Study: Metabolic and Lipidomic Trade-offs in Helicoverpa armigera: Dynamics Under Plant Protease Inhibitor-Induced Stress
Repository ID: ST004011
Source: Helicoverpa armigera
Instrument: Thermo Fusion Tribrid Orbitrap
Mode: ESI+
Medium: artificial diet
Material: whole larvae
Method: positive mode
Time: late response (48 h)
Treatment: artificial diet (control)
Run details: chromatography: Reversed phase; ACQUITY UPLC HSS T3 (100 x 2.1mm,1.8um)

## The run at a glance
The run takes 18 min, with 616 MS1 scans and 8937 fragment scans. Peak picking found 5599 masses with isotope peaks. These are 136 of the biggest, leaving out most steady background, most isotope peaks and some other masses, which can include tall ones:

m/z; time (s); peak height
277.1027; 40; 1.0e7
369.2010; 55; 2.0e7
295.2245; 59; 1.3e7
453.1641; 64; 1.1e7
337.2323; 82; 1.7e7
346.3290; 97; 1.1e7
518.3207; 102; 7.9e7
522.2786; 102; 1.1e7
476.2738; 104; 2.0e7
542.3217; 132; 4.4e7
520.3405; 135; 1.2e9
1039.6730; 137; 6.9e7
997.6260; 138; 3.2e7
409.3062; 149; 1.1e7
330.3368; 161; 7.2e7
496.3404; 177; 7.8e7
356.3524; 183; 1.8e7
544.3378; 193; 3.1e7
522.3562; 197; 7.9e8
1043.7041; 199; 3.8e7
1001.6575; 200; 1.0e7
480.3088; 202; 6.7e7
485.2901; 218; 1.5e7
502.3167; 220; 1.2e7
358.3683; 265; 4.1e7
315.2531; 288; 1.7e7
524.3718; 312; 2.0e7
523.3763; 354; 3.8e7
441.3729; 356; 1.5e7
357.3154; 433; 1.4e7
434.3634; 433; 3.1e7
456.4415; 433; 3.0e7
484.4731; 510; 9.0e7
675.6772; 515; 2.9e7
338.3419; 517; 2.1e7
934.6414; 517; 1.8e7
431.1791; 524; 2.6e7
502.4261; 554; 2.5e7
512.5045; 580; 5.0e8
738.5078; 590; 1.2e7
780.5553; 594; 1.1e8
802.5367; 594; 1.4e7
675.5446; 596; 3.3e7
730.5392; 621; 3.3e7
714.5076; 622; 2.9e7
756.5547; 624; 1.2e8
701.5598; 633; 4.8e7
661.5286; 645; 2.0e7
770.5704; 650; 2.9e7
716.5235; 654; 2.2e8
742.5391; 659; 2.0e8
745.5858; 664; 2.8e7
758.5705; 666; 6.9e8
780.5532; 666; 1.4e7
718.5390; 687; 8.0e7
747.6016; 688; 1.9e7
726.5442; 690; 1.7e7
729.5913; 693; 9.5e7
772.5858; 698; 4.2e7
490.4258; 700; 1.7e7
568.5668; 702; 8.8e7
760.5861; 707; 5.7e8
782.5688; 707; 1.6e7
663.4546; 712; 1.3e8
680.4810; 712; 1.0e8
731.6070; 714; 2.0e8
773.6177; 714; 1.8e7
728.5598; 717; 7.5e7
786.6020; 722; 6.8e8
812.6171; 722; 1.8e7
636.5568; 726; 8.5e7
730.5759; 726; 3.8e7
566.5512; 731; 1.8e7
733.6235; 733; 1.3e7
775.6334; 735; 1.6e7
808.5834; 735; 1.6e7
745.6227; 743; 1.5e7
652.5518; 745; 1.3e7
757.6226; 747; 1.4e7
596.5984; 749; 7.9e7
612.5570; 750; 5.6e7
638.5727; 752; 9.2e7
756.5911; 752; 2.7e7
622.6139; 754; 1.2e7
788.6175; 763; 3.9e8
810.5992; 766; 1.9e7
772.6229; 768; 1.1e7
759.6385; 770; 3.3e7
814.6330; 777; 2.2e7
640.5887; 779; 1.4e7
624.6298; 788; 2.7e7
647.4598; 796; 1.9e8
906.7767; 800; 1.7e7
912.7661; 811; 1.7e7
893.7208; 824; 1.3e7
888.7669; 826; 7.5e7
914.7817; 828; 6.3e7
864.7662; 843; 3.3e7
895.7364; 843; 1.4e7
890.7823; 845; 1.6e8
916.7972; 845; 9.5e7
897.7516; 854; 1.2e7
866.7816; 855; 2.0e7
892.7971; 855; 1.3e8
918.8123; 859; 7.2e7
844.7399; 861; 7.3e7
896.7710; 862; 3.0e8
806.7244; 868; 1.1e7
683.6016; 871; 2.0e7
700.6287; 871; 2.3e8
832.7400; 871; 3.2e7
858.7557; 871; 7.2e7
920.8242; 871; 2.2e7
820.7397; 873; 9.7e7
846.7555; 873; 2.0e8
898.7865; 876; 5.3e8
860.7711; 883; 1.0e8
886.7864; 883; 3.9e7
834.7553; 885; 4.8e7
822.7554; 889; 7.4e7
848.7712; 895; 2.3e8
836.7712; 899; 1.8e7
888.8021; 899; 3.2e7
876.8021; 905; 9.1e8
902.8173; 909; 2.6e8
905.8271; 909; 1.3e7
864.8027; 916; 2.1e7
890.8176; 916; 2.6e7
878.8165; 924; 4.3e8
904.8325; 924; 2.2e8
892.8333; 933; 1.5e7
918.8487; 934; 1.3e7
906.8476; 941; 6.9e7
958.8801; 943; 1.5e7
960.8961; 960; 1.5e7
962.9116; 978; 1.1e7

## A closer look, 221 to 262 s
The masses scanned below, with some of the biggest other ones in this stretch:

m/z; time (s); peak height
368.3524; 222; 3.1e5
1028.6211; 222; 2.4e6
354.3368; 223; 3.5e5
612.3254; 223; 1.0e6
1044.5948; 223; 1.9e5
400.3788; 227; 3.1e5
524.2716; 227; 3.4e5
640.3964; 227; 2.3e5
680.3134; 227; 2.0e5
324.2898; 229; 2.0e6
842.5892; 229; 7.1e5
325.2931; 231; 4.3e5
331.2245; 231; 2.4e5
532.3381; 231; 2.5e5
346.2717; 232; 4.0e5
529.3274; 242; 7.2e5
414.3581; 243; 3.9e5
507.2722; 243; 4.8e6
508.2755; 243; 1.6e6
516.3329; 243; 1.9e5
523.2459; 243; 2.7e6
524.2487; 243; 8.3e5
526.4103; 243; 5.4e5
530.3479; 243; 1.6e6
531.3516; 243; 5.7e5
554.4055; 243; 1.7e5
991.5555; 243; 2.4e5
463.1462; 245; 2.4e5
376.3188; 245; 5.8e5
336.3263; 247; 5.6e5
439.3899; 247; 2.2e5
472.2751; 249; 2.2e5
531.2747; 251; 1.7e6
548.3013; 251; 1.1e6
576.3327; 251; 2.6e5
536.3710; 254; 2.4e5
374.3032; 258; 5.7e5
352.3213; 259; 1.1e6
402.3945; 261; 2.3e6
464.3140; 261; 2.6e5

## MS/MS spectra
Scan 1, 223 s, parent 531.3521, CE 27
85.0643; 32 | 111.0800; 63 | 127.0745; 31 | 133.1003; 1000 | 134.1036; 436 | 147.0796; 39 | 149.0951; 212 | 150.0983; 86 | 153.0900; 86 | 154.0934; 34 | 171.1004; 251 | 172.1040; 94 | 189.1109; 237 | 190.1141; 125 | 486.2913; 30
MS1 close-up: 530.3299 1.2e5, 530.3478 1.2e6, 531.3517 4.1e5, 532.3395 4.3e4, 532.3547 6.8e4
C31H48NO6+; most likely C31H44O6 as [M+NH4]+. No structure assigned. Class: Benzene and substituted derivatives. What was isolated is the M+1 isotope of that ion.

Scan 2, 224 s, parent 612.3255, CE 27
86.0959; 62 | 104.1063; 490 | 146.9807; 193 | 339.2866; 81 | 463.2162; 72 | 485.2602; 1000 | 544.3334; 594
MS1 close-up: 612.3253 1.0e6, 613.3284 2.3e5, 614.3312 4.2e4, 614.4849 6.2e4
Low-mass fragments fit 104.1063 C5H14NO+, 86.0959 C5H12N+. Commonly read as 104.1063 (choline), though other structures fit.

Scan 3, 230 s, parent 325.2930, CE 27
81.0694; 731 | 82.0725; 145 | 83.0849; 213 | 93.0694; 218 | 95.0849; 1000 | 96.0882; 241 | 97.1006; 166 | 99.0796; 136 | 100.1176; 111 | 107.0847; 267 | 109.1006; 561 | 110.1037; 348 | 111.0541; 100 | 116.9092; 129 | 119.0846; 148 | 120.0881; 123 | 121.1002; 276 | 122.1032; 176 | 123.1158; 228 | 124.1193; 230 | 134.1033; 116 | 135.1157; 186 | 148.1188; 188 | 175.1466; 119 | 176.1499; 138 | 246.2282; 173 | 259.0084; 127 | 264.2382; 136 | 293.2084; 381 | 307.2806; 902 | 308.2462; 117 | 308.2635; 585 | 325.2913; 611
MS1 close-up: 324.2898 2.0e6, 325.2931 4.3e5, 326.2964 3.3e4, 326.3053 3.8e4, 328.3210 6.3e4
Composition C20H38NO2+; not identified further. What was isolated is the M+1 isotope of that ion.

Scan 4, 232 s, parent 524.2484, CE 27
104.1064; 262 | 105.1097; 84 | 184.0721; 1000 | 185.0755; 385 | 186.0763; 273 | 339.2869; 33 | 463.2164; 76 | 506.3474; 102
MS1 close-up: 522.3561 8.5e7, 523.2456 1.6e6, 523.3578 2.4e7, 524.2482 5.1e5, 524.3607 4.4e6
Low-mass fragments fit 104.1064 C5H14NO+. Commonly read as 104.1064 (choline), though other structures fit. The spectrum may be mixed.

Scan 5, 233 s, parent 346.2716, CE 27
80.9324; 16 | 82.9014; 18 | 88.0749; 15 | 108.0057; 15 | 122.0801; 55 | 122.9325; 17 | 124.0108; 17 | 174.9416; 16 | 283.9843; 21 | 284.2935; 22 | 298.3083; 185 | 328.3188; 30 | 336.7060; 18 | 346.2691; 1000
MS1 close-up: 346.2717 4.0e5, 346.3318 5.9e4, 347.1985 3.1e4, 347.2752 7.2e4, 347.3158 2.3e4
Composition C20H37NNaO2+; not identified further. This ion alone may not settle the call.

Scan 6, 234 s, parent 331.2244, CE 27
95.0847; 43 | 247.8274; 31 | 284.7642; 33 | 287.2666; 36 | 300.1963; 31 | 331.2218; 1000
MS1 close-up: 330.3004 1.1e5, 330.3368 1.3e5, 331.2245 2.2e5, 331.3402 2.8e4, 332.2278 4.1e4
Composition C19H32NaO3+; not identified further. This ion alone may not settle the call.

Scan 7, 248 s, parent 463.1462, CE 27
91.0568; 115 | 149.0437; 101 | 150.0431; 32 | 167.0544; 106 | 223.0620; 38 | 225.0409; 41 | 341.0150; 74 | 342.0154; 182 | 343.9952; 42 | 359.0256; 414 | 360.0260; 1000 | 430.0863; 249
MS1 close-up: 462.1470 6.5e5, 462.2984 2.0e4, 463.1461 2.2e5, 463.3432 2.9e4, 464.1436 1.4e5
Likely siloxane background ion.

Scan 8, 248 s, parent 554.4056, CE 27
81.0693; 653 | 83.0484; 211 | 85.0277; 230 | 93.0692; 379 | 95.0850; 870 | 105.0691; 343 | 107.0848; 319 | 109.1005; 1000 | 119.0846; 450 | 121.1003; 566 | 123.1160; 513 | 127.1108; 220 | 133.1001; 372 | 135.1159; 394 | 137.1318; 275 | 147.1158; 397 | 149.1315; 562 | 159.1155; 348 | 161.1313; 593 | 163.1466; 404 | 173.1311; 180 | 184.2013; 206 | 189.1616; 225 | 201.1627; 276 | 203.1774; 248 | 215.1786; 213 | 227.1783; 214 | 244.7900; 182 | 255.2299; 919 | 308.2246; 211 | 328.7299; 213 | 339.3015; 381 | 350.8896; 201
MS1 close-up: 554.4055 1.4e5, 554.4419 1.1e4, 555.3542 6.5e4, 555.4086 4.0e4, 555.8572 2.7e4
Candidate ion formulas, none certain: C31H56NO7+, score 0.90. Under C31H56NO7+: fragments: 255.2299 C16H31O2+, 227.1783 C17H23+, 215.1786 C16H23+, 203.1774 C15H23+, 201.1627 C15H21+, 173.1311 C13H17+, 163.1466 C12H19+, 161.1313 C12H17+, 159.1155 C12H15+, 149.1315 C11H17+, 147.1158 C11H15+, 137.1318 C10H17+, 135.1159 C10H15+, 133.1001 C10H13+, 127.1108 C8H15O+, 123.1160 C9H15+, 121.1003 C9H13+, 119.0846 C9H11+, 109.1005 C8H13+, 107.0848 C8H11+, 105.0691 C8H9+, 95.0850 C7H11+, 93.0692 C7H9+, 85.0277 C4H5O2+, 83.0484 C5H7O+, 81.0693 C6H9+.

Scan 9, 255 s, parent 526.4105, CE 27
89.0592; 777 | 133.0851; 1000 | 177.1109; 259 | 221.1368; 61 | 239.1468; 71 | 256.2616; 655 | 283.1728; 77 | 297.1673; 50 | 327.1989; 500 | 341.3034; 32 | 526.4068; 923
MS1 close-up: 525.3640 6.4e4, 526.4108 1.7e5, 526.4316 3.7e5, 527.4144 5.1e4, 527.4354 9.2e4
Tentative composition C30H56NO6+. This spectrum alone may not be enough to confirm it. The spectrum may be mixed.
Peak assignments:
526.4068 precursor
297.1673 C16H25O5+
256.2616 C16H34NO+
239.1468 C10H23O6+

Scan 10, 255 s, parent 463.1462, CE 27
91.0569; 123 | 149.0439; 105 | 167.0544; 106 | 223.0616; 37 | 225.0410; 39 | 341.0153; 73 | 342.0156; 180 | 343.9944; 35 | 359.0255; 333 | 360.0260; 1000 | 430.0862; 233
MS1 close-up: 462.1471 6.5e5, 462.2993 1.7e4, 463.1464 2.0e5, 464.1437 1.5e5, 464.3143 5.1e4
Likely siloxane background ion.

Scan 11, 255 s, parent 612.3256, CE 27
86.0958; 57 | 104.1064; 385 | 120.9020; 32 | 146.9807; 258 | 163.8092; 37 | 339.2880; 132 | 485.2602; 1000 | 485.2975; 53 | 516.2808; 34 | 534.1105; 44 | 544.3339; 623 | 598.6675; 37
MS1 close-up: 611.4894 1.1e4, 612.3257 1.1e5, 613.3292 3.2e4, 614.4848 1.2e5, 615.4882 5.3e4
Low-mass fragments fit 104.1064 C5H14NO+, 86.0958 C5H12N+. Commonly read as 104.1064 (choline), though other structures fit.

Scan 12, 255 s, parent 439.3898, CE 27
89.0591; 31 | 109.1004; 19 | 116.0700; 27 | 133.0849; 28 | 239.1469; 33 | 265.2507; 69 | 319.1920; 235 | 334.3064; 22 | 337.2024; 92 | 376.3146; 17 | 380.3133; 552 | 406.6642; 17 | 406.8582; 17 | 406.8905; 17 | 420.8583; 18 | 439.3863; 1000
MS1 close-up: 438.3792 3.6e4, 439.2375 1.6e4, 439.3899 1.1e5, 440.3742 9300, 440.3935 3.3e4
Losses from the precursor: C3H9N to 380.3133. Low-mass fragments fit 89.0591 C4H9O2+.

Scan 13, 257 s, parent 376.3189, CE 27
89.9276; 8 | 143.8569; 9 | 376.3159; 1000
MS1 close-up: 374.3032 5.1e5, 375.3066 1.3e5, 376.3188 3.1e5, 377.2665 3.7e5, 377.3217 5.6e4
Composition C22H43NNaO2+; not identified further. This ion alone may not settle the call.

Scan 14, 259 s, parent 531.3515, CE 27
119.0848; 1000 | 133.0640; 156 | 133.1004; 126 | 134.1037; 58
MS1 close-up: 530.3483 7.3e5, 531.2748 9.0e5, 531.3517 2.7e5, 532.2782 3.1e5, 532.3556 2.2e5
Tentative composition C31H48NO6+. What was isolated is the M+1 isotope of that ion. The spectrum may be mixed.

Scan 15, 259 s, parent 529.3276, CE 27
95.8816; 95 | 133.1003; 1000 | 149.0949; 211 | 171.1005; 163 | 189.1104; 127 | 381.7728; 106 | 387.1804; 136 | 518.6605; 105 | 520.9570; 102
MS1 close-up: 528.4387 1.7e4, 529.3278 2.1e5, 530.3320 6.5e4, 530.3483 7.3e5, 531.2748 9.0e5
Candidate ion formulas, none certain: C30H45N2O6+, score 0.30. Low-mass fragments fit 171.1005 C9H15O3+, 149.0949 C10H13O+, 133.1003 C10H13+.

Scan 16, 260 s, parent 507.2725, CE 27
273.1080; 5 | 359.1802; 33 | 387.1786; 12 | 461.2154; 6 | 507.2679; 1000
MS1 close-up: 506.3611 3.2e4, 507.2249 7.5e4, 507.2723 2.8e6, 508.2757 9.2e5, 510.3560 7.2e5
[M+Na]+ of C29H40O6; best candidate, uncertain: CCCc1ccc(C2OC(C(O)CO)C3OC(c4ccc(CCC)cc4)OC(CCC)C3O2)cc1.
Structure candidates for C29H40O6 [M+Na]+, most likely first:
54% CCCc1ccc(C2OC(C(O)CO)C3OC(c4ccc(CCC)cc4)OC(CCC)C3O2)cc1
46% other
Peak assignments:
507.2679 precursor
387.1786 C22H27O6+
359.1802 C19H28NaO5+
273.1080 C14H18NaO4+

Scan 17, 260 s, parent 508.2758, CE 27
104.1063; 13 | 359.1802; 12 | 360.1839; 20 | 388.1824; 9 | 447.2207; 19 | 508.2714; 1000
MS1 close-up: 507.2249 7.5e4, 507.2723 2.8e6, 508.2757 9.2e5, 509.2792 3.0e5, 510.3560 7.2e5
[M+Na]+ of C29H40O6; best candidate, uncertain: CCCc1ccc(C2OC(C(O)CO)C3OC(c4ccc(CCC)cc4)OC(CCC)C3O2)cc1. What was isolated is the M+1 isotope of that ion.

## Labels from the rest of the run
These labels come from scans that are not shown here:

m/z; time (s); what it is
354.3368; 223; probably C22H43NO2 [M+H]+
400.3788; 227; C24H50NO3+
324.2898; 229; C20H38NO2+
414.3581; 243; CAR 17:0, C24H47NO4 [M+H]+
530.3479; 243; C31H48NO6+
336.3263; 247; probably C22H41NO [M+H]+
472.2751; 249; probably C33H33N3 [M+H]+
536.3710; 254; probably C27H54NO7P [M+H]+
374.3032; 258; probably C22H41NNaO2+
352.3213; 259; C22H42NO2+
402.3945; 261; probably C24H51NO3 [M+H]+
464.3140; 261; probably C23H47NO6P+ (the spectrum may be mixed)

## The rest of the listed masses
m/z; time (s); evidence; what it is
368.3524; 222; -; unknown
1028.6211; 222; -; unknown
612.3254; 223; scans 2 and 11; unknown
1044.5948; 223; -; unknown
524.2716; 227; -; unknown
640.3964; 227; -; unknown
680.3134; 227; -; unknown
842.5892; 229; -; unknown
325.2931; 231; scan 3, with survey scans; probably an isotope peak of 324.2898
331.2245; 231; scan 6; probably C19H32NaO3+
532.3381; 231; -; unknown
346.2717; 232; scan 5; probably C20H37NNaO2+
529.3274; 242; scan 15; unknown
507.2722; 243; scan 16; tentatively CCCc1ccc(C2OC(C(O)CO)C3OC(c4ccc(CCC)cc4)OC(CCC)C3O2)cc1, C29H40O6 [M+Na]+
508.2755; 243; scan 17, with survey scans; probably an isotope peak of 507.2722
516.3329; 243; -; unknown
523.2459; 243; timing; probably [M+K]+ of the molecule that gives 507.2722 (C29H40O6)
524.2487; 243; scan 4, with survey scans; probably an isotope peak of 523.2459
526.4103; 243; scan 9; tentatively C30H56NO6+ (the spectrum may be mixed)
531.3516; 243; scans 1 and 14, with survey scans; probably an isotope peak of 530.3479
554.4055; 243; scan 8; unknown
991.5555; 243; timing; probably [2M+Na]+ of the molecule that gives 507.2722 (C29H40O6)
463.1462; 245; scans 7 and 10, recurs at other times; probably a siloxane background ion (perhaps background, or a peak's tail)
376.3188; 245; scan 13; probably C22H43NNaO2+
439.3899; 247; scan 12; unknown
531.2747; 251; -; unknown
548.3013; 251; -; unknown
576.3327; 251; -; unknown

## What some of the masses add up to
- At 243 s, 3 masses probably come from one molecule, tentatively CCCc1ccc(C2OC(C(O)CO)C3OC(c4ccc(CCC)cc4)OC(CCC)C3O2)cc1 (C29H40O6): 507.2722 [M+Na]+, 523.2459 [M+K]+ and 991.5555 [2M+Na]+.